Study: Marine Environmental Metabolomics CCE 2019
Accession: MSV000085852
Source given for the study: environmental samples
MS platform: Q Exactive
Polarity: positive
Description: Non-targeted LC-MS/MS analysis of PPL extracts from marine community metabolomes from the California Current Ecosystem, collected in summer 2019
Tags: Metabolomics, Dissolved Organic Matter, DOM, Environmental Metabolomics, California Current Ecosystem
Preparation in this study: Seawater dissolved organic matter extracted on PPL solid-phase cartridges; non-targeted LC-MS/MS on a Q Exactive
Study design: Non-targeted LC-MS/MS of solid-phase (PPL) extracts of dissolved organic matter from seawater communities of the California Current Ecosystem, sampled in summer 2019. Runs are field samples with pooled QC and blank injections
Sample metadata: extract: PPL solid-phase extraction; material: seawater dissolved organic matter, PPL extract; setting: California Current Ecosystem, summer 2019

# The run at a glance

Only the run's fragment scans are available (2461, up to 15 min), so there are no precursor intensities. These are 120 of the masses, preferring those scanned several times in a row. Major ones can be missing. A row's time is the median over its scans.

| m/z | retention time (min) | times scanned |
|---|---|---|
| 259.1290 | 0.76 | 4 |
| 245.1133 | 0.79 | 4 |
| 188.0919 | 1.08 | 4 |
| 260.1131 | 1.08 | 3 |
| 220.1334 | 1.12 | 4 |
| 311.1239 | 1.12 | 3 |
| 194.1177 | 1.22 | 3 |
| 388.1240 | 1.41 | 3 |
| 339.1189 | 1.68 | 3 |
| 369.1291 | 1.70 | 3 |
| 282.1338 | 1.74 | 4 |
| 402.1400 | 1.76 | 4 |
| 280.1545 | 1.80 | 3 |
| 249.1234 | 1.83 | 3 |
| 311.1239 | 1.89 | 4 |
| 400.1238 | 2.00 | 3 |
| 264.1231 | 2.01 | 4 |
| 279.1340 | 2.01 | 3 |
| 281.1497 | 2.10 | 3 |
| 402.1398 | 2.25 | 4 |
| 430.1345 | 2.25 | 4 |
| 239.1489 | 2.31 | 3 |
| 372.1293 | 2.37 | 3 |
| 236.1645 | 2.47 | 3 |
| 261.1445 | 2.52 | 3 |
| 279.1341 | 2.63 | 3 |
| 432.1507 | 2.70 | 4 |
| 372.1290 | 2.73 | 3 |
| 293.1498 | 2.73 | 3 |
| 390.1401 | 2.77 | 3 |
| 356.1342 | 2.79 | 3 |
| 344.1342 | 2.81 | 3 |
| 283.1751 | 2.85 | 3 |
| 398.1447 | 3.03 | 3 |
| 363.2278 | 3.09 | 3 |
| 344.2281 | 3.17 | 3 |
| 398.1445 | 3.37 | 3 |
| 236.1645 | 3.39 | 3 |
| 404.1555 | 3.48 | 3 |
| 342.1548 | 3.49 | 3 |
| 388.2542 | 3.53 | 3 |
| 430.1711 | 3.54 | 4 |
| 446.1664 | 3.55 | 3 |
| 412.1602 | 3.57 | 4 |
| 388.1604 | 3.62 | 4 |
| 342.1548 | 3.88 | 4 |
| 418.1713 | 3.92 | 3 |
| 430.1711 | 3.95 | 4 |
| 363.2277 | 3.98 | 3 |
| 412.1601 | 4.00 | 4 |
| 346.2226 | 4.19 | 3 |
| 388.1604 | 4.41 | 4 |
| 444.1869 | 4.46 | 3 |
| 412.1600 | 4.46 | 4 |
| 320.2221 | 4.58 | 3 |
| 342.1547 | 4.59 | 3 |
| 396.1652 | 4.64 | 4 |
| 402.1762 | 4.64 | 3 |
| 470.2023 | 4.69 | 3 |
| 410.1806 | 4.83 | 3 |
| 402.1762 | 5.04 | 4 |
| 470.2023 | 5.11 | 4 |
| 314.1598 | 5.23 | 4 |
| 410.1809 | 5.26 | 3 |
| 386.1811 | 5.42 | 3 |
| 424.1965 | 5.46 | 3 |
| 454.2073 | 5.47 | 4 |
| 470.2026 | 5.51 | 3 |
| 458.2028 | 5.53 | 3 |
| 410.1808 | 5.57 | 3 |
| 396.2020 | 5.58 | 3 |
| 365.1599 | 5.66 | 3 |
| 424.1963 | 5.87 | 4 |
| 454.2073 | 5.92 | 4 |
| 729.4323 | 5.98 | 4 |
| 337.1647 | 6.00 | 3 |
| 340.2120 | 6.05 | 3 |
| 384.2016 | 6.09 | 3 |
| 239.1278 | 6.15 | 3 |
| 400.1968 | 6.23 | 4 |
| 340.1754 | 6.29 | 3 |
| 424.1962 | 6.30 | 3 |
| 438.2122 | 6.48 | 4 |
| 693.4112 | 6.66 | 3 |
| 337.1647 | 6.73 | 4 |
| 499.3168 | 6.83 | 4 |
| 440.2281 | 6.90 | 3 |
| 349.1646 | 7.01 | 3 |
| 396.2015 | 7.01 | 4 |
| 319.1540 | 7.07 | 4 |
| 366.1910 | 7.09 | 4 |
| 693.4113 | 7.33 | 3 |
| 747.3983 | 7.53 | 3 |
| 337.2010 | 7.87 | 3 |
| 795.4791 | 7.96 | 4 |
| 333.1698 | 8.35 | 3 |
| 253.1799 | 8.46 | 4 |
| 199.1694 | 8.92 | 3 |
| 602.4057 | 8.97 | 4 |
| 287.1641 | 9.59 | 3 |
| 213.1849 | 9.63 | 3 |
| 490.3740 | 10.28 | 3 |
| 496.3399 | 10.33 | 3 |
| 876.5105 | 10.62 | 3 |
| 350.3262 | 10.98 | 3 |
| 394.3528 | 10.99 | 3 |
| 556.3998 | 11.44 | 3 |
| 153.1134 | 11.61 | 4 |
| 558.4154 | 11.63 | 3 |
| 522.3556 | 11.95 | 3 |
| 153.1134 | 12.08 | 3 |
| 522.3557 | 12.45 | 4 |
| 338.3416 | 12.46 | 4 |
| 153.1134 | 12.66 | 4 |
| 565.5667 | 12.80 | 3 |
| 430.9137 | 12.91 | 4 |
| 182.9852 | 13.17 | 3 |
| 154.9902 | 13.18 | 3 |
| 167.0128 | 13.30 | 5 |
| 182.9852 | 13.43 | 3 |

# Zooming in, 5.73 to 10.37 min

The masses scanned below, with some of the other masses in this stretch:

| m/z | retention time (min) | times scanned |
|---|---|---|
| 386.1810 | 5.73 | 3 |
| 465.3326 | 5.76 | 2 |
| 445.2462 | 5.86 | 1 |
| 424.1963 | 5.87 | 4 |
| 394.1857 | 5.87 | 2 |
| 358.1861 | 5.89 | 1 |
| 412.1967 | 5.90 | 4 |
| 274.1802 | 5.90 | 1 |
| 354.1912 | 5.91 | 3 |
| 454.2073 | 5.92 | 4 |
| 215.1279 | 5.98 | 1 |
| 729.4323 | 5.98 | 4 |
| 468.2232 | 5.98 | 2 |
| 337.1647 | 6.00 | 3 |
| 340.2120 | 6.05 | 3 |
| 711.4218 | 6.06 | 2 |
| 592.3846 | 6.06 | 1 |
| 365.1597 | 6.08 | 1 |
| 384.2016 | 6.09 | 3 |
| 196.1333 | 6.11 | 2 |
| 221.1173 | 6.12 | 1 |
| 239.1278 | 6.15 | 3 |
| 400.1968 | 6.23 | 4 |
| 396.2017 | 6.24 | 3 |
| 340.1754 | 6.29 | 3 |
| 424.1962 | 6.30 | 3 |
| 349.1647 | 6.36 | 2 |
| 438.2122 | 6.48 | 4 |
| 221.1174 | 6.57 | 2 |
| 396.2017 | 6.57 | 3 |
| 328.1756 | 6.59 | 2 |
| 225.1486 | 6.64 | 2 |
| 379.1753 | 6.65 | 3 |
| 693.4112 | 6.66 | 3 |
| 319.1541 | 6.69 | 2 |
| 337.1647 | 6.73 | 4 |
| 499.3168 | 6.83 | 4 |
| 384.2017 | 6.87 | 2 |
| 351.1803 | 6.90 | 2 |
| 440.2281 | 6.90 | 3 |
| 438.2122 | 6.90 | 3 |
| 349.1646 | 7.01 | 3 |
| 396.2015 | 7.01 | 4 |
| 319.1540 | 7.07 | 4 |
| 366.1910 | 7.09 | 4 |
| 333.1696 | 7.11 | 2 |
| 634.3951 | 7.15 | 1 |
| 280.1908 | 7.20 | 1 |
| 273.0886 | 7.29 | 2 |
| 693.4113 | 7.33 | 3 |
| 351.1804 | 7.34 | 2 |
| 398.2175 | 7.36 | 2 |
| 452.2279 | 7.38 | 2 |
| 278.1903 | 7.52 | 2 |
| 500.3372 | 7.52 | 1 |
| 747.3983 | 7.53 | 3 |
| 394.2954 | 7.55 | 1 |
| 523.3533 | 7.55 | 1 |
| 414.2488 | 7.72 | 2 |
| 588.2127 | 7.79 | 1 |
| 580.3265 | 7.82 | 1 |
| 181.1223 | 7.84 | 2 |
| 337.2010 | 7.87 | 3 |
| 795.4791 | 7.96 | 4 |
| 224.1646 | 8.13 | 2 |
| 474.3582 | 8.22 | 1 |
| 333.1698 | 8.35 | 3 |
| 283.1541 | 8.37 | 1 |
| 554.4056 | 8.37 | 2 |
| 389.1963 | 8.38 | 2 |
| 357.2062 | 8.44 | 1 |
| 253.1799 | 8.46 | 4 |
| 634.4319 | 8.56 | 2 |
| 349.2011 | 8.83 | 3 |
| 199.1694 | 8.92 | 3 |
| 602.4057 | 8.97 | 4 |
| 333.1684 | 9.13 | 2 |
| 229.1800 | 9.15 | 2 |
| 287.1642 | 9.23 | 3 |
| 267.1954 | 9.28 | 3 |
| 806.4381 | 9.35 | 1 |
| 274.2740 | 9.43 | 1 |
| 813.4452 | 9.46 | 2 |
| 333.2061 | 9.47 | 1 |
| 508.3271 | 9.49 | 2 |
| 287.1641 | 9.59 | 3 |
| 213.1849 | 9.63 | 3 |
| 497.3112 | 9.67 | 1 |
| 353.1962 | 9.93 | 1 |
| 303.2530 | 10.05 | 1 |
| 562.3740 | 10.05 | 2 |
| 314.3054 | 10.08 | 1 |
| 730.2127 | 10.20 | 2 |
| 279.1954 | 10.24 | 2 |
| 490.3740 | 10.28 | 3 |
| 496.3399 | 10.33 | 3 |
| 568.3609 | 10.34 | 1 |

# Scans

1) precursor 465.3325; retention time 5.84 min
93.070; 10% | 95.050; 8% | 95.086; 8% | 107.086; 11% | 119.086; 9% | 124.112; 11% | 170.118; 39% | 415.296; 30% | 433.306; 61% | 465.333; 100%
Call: Likely formula C26H44N2O5 ([M+H]+, ion C26H45N2O5+).
Fragment ions:
- 465.333: C26H45N2O5+ (precursor)
- 415.296: C25H39N2O3+
- 170.118: C9H16NO2+
- 124.112: C8H14N+
- 119.086: C9H11+
- 107.086: C8H11+
- 95.086: C7H11+
- 95.050: C6H7O+
- 93.070: C7H9+

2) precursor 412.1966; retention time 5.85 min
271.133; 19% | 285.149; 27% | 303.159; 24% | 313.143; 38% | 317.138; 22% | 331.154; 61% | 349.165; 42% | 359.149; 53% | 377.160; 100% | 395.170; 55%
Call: Likely formula C20H26O8 ([M+NH4]+, ion C20H30NO8+).

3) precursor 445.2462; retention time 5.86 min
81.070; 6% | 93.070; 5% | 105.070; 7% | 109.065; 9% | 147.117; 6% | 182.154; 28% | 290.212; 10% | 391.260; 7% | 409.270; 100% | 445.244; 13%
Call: Fragments with one fitting formula: 147.117 C11H15+, 109.065 C7H9O+, 105.070 C8H9+, 81.070 C6H9+.

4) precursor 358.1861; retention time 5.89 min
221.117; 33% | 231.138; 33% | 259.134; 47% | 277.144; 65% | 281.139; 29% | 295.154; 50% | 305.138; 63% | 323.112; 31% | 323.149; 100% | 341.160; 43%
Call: Likely formula C17H24O7 ([M+NH4]+, ion C17H28NO7+).
Fragment ions:
- 341.160: C17H25O7+ (NH3 lost)
- 323.149: C17H23O6+ (H2O + NH3 lost)
- 295.154: C16H23O5+ (CH5NO2 lost)
- 281.139: C15H21O5+ (C2H7NO2 lost)
- 277.144: C16H21O4+
- 259.134: C16H19O3+
- 231.138: C15H19O2+
- 221.117: C13H17O3+
Ranked candidates for C17H24O7 [M+NH4]+:
- COC(=O)CC1C(=O)OC2OC3(C)CCC4C(C)CCC1C24OO3, p=14%
- none of these, p=86%

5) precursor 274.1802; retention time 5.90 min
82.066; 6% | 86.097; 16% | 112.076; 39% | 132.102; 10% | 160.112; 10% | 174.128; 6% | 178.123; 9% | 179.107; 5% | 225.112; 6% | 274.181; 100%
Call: Composition C17H24NO2+; not identified further.
Fragment ions:
- 274.181: C17H24NO2+ (precursor)
- 179.107: C11H15O2+ (C6H9N lost)
- 178.123: C11H16NO+ (C6H8O lost)
- 174.128: C12H16N+
- 160.112: C11H14N+
- 132.102: C6H14NO2+
- 112.076: C6H10NO+
- 86.097: C5H12N+
- 82.066: C5H8N+

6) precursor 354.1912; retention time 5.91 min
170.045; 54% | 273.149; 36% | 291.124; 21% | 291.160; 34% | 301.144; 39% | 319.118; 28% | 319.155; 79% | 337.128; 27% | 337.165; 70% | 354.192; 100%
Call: Composition C18H28NO6+; not identified further.
Fragment ions:
- 354.192: C18H28NO6+ (precursor)
- 337.165: C18H25O6+ (NH3 lost)
- 319.155: C18H23O5+ (H2O + NH3 lost)
- 301.144: C18H21O4+ (2 H2O + NH3 lost)
- 291.160: C17H23O4+ (CH5NO2 lost)
- 291.124: C16H19O5+
- 273.149: C17H21O3+
- 170.045: C7H8NO4+

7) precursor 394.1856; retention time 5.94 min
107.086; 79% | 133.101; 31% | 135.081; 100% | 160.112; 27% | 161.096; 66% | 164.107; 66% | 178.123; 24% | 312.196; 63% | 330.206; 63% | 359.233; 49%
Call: Composition C20H28NO7+; not identified further.
Fragment ions:
- 178.123: C11H16NO+
- 164.107: C10H14NO+
- 161.096: C11H13O+
- 160.112: C11H14N+
- 135.081: C9H11O+
- 107.086: C8H11+

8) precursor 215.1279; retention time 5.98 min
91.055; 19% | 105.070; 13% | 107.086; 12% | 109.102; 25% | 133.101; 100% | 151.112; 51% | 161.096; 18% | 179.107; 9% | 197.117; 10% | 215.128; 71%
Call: C11H18O4, [M+H]+: 2-Undecenedioic acid or an isomer (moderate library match). C(=O)(O)CCCCCCCC=CC(=O)O Shorthand FA 11:2;O2.
Fragment ions:
- 215.128: C11H19O4+ (precursor)
- 151.112: C10H15O+ (CH2O2 + H2O lost)
- 109.102: C8H13+
- 107.086: C8H11+
- 105.070: C8H9+
- 91.055: C7H7+

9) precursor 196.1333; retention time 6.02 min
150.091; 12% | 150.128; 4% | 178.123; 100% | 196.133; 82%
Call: Composition C11H18NO2+; not identified further.
Fragment ions:
- 196.133: C11H18NO2+ (precursor)
- 178.123: C11H16NO+ (H2O lost)
- 150.091: C9H12NO+ (C2H6O lost)

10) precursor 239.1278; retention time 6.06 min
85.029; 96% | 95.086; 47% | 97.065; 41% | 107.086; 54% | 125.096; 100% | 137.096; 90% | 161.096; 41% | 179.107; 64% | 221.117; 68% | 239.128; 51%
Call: Composition C13H19O4+; not identified further.
Fragment ions:
- 239.128: C13H19O4+ (precursor)
- 221.117: C13H17O3+ (H2O lost)
- 179.107: C11H15O2+ (C2H4O2 lost)
- 161.096: C11H13O+ (C2H6O3 lost)
- 137.096: C9H13O+
- 125.096: C8H13O+
- 107.086: C8H11+
- 97.065: C6H9O+
- 95.086: C7H11+
- 85.029: C4H5O2+

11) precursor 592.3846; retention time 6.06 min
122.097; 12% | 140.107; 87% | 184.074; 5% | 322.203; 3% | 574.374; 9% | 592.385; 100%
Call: Composition C33H54NO8+; not identified further.
Fragment ions:
- 592.385: C33H54NO8+ (precursor)
- 140.107: C8H14NO+
- 122.097: C8H12N+

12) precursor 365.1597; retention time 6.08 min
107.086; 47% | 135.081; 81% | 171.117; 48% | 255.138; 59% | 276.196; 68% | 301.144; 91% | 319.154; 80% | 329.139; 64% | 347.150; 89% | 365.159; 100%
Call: Composition C19H25O7+; not identified further.
Fragment ions:
- 365.159: C19H25O7+ (precursor)
- 347.150: C19H23O6+ (H2O lost)
- 329.139: C19H21O5+ (2 H2O lost)
- 301.144: C18H21O4+ (CH2O2 + H2O lost)
- 255.138: C17H19O2+
- 171.117: C13H15+
- 135.081: C9H11O+
- 107.086: C8H11+

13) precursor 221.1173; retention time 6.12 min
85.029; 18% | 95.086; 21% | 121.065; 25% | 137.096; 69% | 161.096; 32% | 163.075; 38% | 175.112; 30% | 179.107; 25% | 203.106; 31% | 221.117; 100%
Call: Composition C13H17O3+; not identified further.
Fragment ions:
- 221.117: C13H17O3+ (precursor)
- 179.107: C11H15O2+ (C2H2O lost)
- 175.112: C12H15O+ (CH2O2 lost)
- 163.075: C10H11O2+ (C3H6O lost)
- 161.096: C11H13O+ (C2H4O2 lost)
- 137.096: C9H13O+ (C4H4O2 lost)
- 121.065: C8H9O+
- 95.086: C7H11+
- 85.029: C4H5O2+

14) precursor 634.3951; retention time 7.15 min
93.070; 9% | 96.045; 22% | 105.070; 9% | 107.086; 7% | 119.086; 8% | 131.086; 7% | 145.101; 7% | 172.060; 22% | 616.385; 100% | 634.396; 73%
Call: Composition C35H56NO9+; not identified further.

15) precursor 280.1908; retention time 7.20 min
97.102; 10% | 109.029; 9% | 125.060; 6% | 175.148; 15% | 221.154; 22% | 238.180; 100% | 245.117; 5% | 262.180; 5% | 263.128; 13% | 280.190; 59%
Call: Composition C16H26NO3+; not identified further.
Fragment ions:
- 280.190: C16H26NO3+ (precursor)
- 262.180: C16H24NO2+ (H2O lost)
- 238.180: C14H24NO2+ (C2H2O lost)
- 221.154: C14H21O2+ (C2H5NO lost)
- 175.148: C13H19+
- 125.060: C7H9O2+
- 109.029: C6H5O2+
- 97.102: C7H13+

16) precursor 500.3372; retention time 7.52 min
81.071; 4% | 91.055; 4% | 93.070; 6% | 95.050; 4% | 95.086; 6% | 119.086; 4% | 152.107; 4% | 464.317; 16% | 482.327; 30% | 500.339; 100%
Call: Likely formula C30H45NO5 ([M+H]+, ion C30H46NO5+).
Fragment ions:
- 500.339: C30H46NO5+ (precursor)
- 482.327: C30H44NO4+ (H2O lost)
- 464.317: C30H42NO3+ (2 H2O lost)
- 152.107: C9H14NO+
- 119.086: C9H11+
- 95.086: C7H11+
- 95.050: C6H7O+
- 93.070: C7H9+
- 91.055: C7H7+
- 81.071: C6H9+

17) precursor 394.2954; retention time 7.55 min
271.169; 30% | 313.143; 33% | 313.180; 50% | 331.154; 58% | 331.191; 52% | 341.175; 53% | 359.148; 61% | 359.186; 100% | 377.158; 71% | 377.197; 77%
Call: Ion formula probably C23H40NO4+. Some main peaks are unassigned, so the spectrum may be mixed.

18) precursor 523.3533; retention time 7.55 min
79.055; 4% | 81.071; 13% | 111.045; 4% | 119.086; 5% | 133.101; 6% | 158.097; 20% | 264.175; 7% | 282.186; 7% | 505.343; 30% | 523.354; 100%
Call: Composition C32H47N2O4+; not identified further.
Fragment ions:
- 523.354: C32H47N2O4+ (precursor)
- 505.343: C32H45N2O3+ (H2O lost)
- 282.186: C19H24NO+
- 264.175: C19H22N+
- 158.097: C11H12N+
- 119.086: C9H11+
- 111.045: C6H7O2+
- 81.071: C6H9+
- 79.055: C6H7+

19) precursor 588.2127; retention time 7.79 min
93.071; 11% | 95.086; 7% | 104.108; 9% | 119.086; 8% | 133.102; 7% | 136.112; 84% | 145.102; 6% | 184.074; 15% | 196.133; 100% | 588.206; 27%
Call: Formula candidates: C22H38NO17+, score 0.87. Assuming C22H38NO17+: fragments: 196.133 C11H18NO2+, 136.112 C9H14N+, 119.086 C9H11+, 104.108 C5H14NO+, 95.086 C7H11+, 93.071 C7H9+.

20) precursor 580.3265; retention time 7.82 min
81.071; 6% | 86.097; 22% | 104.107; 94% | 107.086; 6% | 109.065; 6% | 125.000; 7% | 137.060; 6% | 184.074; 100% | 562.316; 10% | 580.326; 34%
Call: Formula only (level 4): ion C34H46NO7+; adduct uncertain.
Fragment ions:
- 580.326: C34H46NO7+ (precursor)
- 137.060: C8H9O2+
- 109.065: C7H9O+
- 107.086: C8H11+
- 104.107: C5H14NO+
- 86.097: C5H12N+
- 81.071: C6H9+

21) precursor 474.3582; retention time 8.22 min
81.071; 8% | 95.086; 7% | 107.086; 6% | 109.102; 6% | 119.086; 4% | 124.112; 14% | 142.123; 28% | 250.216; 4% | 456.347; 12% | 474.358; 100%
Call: Composition C29H48NO4+; not identified further.
Fragment ions:
- 474.358: C29H48NO4+ (precursor)
- 142.123: C8H16NO+
- 124.112: C8H14N+
- 119.086: C9H11+
- 109.102: C8H13+
- 107.086: C8H11+
- 95.086: C7H11+
- 81.071: C6H9+

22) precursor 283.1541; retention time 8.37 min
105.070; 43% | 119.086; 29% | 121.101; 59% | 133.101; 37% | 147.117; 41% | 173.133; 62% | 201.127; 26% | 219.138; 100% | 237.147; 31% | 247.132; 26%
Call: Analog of Burrodin (C=C1C(=O)OC2CC(C)C3C(O)CC(=O)C3(C)CC12); mass difference +18.0106, +H2O. Ion formula C15H23O5+. The scaffold is a hypothesis.
Fragment ions:
- 219.138: C14H19O2+ (CH2O2 + H2O lost)
- 201.127: C14H17O+
- 173.133: C13H17+
- 147.117: C11H15+
- 119.086: C9H11+
- 105.070: C8H9+

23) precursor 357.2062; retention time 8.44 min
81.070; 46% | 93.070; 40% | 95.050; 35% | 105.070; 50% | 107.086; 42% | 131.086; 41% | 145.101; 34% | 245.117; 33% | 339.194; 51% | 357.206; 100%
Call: Composition C22H29O4+; not identified further.
Fragment ions:
- 357.206: C22H29O4+ (precursor)
- 245.117: C15H17O3+
- 131.086: C10H11+
- 107.086: C8H11+
- 105.070: C8H9+
- 95.050: C6H7O+
- 93.070: C7H9+
- 81.070: C6H9+

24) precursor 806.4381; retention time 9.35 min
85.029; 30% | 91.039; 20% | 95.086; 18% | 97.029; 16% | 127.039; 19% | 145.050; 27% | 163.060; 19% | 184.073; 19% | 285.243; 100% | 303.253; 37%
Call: Likely formula C35H64O19 ([M+NH4]+, ion C35H68NO19+).
Fragment ions:
- 285.243: C17H33O3+
- 163.060: C6H11O5+
- 145.050: C6H9O4+
- 127.039: C6H7O3+
- 97.029: C5H5O2+
- 95.086: C7H11+
- 91.039: C3H7O3+
- 85.029: C4H5O2+

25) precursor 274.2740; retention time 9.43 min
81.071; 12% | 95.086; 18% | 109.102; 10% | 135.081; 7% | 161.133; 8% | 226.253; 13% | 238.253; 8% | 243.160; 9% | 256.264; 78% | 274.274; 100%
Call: Composition C16H36NO2+; not identified further.
Fragment ions:
- 274.274: C16H36NO2+ (precursor)
- 256.264: C16H34NO+ (H2O lost)
- 238.253: C16H32N+ (2 H2O lost)
- 226.253: C15H32N+ (CH4O2 lost)
- 109.102: C8H13+
- 95.086: C7H11+
- 81.071: C6H9+

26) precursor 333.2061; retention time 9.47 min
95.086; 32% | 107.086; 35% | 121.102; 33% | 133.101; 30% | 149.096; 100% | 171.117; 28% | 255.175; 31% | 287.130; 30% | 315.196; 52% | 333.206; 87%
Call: Level 3: related to the [M+H-H2O]+ ion of 7-hydroxy-1,4a-dimethyl-9-oxo-7-propan-2-yl-2,3,4,4b,5,6,10,10a-octahydrophenanthrene-1-carboxylic acid, CC(C)C1(O)C=C2C(=O)CC3C(C)(C(=O)O)CCCC3(C)C2CC1, with +O (+15.9949 Da). That gives C20H29O4+. The formula is firmer than the structure.
Fragment ions:
- 333.206: C20H29O4+ (precursor)
- 315.196: C20H27O3+ (H2O lost)
- 171.117: C13H15+
- 149.096: C10H13O+
- 107.086: C8H11+
- 95.086: C7H11+

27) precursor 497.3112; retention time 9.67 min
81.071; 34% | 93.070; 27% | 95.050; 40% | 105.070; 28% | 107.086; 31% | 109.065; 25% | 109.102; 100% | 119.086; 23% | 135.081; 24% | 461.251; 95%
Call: Composition C27H45O8+; not identified further.
Fragment ions:
- 135.081: C9H11O+
- 119.086: C9H11+
- 109.102: C8H13+
- 109.065: C7H9O+
- 107.086: C8H11+
- 105.070: C8H9+
- 95.050: C6H7O+
- 93.070: C7H9+
- 81.071: C6H9+

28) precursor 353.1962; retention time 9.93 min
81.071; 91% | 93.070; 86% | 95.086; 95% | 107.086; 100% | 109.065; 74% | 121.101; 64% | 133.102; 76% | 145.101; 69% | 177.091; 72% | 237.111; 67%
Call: Likely formula C19H28O6 ([M+H]+, ion C19H29O6+).
Fragment ions:
- 177.091: C11H13O2+
- 109.065: C7H9O+
- 107.086: C8H11+
- 95.086: C7H11+
- 93.070: C7H9+
- 81.071: C6H9+

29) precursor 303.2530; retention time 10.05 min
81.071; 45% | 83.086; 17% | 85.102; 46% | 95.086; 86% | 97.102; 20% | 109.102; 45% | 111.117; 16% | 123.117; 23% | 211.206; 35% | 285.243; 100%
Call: Tentative: MG 14:0 (C17H34O4, [M+H]+). Branching and the place of the chain on the backbone are not determined.
Fragment ions:
- 285.243: C17H33O3+ (H2O lost)
- 211.206: C14H27O+ (C3H8O3 lost)
- 123.117: C9H15+
- 111.117: C8H15+
- 109.102: C8H13+
- 97.102: C7H13+
- 95.086: C7H11+
- 85.102: C6H13+
- 83.086: C6H11+
- 81.071: C6H9+

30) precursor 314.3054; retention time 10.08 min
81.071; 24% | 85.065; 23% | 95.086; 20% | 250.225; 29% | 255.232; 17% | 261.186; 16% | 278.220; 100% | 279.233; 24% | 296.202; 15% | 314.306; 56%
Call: Ion formula probably C19H40NO2+.

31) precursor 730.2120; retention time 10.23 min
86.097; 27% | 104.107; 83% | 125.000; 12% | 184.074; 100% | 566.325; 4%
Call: Fragments with one fitting formula: 104.107 C5H14NO+, 86.097 C5H12N+. Possible markers: 104.107 (choline).

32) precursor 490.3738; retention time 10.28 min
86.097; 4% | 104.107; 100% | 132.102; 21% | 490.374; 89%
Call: [M+H]+ of C26H51NO7; probably LDGCC 16:0, CCCCCCCCCCCCCCCC(=O)OCC(O)COC(OCC[N+](C)(C)C)C(=O)[O-] or a near isomer.
Fragment ions:
- 490.374: C26H52NO7+ (precursor)
- 132.102: C6H14NO2+
- 104.107: C5H14NO+

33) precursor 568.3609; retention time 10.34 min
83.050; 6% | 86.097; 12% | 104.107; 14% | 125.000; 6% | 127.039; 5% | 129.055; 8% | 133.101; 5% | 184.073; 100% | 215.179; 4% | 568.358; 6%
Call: Ion formula probably C27H55NO9P+. Likely class: Glycerophospholipids.
Fragment ions:
- 568.358: C27H55NO9P+ (precursor)
- 215.179: C16H23+
- 184.073: C5H15NO4P+
- 129.055: C6H9O3+
- 127.039: C6H7O3+
- 125.000: C2H6O4P+
- 104.107: C5H14NO+
- 86.097: C5H12N+
- 83.050: C5H7O+

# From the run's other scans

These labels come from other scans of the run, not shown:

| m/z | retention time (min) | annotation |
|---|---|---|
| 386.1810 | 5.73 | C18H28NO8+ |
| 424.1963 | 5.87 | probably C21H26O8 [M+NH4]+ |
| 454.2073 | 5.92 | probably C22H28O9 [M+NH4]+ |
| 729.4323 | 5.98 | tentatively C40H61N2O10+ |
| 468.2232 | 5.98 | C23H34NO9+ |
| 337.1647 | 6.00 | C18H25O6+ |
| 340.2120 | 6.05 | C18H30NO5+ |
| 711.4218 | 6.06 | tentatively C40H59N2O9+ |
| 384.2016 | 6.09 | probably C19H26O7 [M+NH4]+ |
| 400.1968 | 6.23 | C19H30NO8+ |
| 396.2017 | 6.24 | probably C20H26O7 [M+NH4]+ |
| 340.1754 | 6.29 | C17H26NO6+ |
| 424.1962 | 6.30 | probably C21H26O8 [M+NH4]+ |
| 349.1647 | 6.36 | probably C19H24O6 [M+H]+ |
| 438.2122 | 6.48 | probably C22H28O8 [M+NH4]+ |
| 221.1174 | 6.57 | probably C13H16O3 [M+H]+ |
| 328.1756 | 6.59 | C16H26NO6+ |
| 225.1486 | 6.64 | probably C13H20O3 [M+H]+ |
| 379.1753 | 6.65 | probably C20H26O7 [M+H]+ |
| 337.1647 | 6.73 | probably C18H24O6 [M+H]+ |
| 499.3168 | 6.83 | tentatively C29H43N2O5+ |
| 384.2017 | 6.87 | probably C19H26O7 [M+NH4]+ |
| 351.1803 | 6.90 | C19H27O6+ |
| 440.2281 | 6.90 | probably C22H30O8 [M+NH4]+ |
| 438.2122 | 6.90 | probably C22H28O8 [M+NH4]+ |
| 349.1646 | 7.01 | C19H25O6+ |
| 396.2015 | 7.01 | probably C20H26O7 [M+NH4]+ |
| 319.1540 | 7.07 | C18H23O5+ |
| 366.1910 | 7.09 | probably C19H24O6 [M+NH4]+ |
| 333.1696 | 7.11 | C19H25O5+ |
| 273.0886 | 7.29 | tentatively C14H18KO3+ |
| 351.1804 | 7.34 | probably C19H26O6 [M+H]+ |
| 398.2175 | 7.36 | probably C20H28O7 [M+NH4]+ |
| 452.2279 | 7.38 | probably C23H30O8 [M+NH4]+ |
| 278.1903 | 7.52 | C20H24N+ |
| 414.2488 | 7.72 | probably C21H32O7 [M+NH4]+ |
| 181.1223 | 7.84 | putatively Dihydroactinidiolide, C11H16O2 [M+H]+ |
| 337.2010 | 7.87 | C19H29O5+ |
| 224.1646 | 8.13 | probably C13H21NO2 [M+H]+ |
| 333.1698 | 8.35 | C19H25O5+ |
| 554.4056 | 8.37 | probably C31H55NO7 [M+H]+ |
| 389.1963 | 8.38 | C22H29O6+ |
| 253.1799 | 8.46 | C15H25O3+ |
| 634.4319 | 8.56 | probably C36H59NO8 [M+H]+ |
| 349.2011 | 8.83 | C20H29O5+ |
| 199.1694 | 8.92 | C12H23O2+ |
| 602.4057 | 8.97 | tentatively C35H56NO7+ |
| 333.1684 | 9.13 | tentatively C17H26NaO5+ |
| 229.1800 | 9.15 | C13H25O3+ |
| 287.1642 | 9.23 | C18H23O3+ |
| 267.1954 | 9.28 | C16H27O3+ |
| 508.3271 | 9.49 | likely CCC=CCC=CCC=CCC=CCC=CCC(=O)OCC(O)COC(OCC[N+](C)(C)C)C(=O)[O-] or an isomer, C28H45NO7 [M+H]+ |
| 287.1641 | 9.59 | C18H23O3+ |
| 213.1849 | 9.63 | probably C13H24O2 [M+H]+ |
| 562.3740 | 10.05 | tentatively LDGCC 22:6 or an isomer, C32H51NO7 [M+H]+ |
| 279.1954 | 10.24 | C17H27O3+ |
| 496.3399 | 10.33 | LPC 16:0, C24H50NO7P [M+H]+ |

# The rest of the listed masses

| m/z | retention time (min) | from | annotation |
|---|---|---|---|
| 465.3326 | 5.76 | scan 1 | probably C26H44N2O5 [M+H]+ |
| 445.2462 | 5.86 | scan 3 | unlabelled |
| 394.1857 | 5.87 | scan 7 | C20H28NO7+ |
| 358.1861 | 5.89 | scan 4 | probably C17H24O7 [M+NH4]+ |
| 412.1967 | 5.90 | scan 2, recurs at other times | probably C20H26O8 [M+NH4]+ (perhaps background, or a peak's tail) |
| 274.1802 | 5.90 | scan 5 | C17H24NO2+ |
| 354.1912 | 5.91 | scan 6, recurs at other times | C18H28NO6+ (perhaps background, or a peak's tail) |
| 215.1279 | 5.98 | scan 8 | tentatively 2-Undecenedioic acid or an isomer, C11H18O4 [M+H]+ |
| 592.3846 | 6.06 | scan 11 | C33H54NO8+ |
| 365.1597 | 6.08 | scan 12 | C19H25O7+ |
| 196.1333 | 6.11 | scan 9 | C11H18NO2+ |
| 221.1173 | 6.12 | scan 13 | C13H17O3+ |
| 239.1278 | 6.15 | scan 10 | C13H19O4+ |
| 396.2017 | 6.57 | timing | probably [M+NH4]+ of the molecule that gives 379.1753 (C20H26O7) |
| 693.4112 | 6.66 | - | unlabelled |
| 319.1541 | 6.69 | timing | probably [M+H-H2O]+ of the molecule that gives 337.1647 (C18H24O6) |
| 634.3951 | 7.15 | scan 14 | probably C35H56NO9+ |
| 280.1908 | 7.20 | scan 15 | C16H26NO3+ |
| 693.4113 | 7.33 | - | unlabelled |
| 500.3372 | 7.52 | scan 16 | probably C30H45NO5 [M+H]+ |
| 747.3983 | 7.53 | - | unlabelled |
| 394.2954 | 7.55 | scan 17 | tentatively C23H40NO4+ (the spectrum may be mixed) |
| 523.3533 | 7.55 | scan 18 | C32H47N2O4+ |
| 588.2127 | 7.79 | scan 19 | unlabelled |
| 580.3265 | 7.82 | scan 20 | C34H46NO7+ |
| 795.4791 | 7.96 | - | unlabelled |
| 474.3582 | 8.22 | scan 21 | C29H48NO4+ |
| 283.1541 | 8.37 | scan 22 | C15H23O5+ |
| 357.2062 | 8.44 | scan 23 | C22H29O4+ |
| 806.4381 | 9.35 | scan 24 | probably C35H64O19 [M+NH4]+ |
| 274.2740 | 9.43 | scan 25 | C16H36NO2+ |
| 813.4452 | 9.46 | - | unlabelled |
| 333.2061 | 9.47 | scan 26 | C20H29O4+ |
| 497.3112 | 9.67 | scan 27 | C27H45O8+ |
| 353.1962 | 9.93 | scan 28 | probably C19H28O6 [M+H]+ |
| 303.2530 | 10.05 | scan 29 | tentatively MG 14:0 or an isomer, C17H34O4 [M+H]+ |
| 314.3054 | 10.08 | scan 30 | tentatively C19H40NO2+ |
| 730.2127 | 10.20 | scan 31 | unlabelled |
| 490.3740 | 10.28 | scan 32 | likely LDGCC 16:0 or an isomer, C26H51NO7 [M+H]+ |
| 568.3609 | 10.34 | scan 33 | tentatively C27H55NO9P+ |

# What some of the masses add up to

- At 6.65 min, 2 masses probably come from one molecule, C20H26O7: 379.1753 [M+H]+ and 396.2017 [M+NH4]+.
- At 6.73 min, 2 masses probably come from one molecule, C18H24O6: 337.1647 [M+H]+ and 319.1541 [M+H-H2O]+.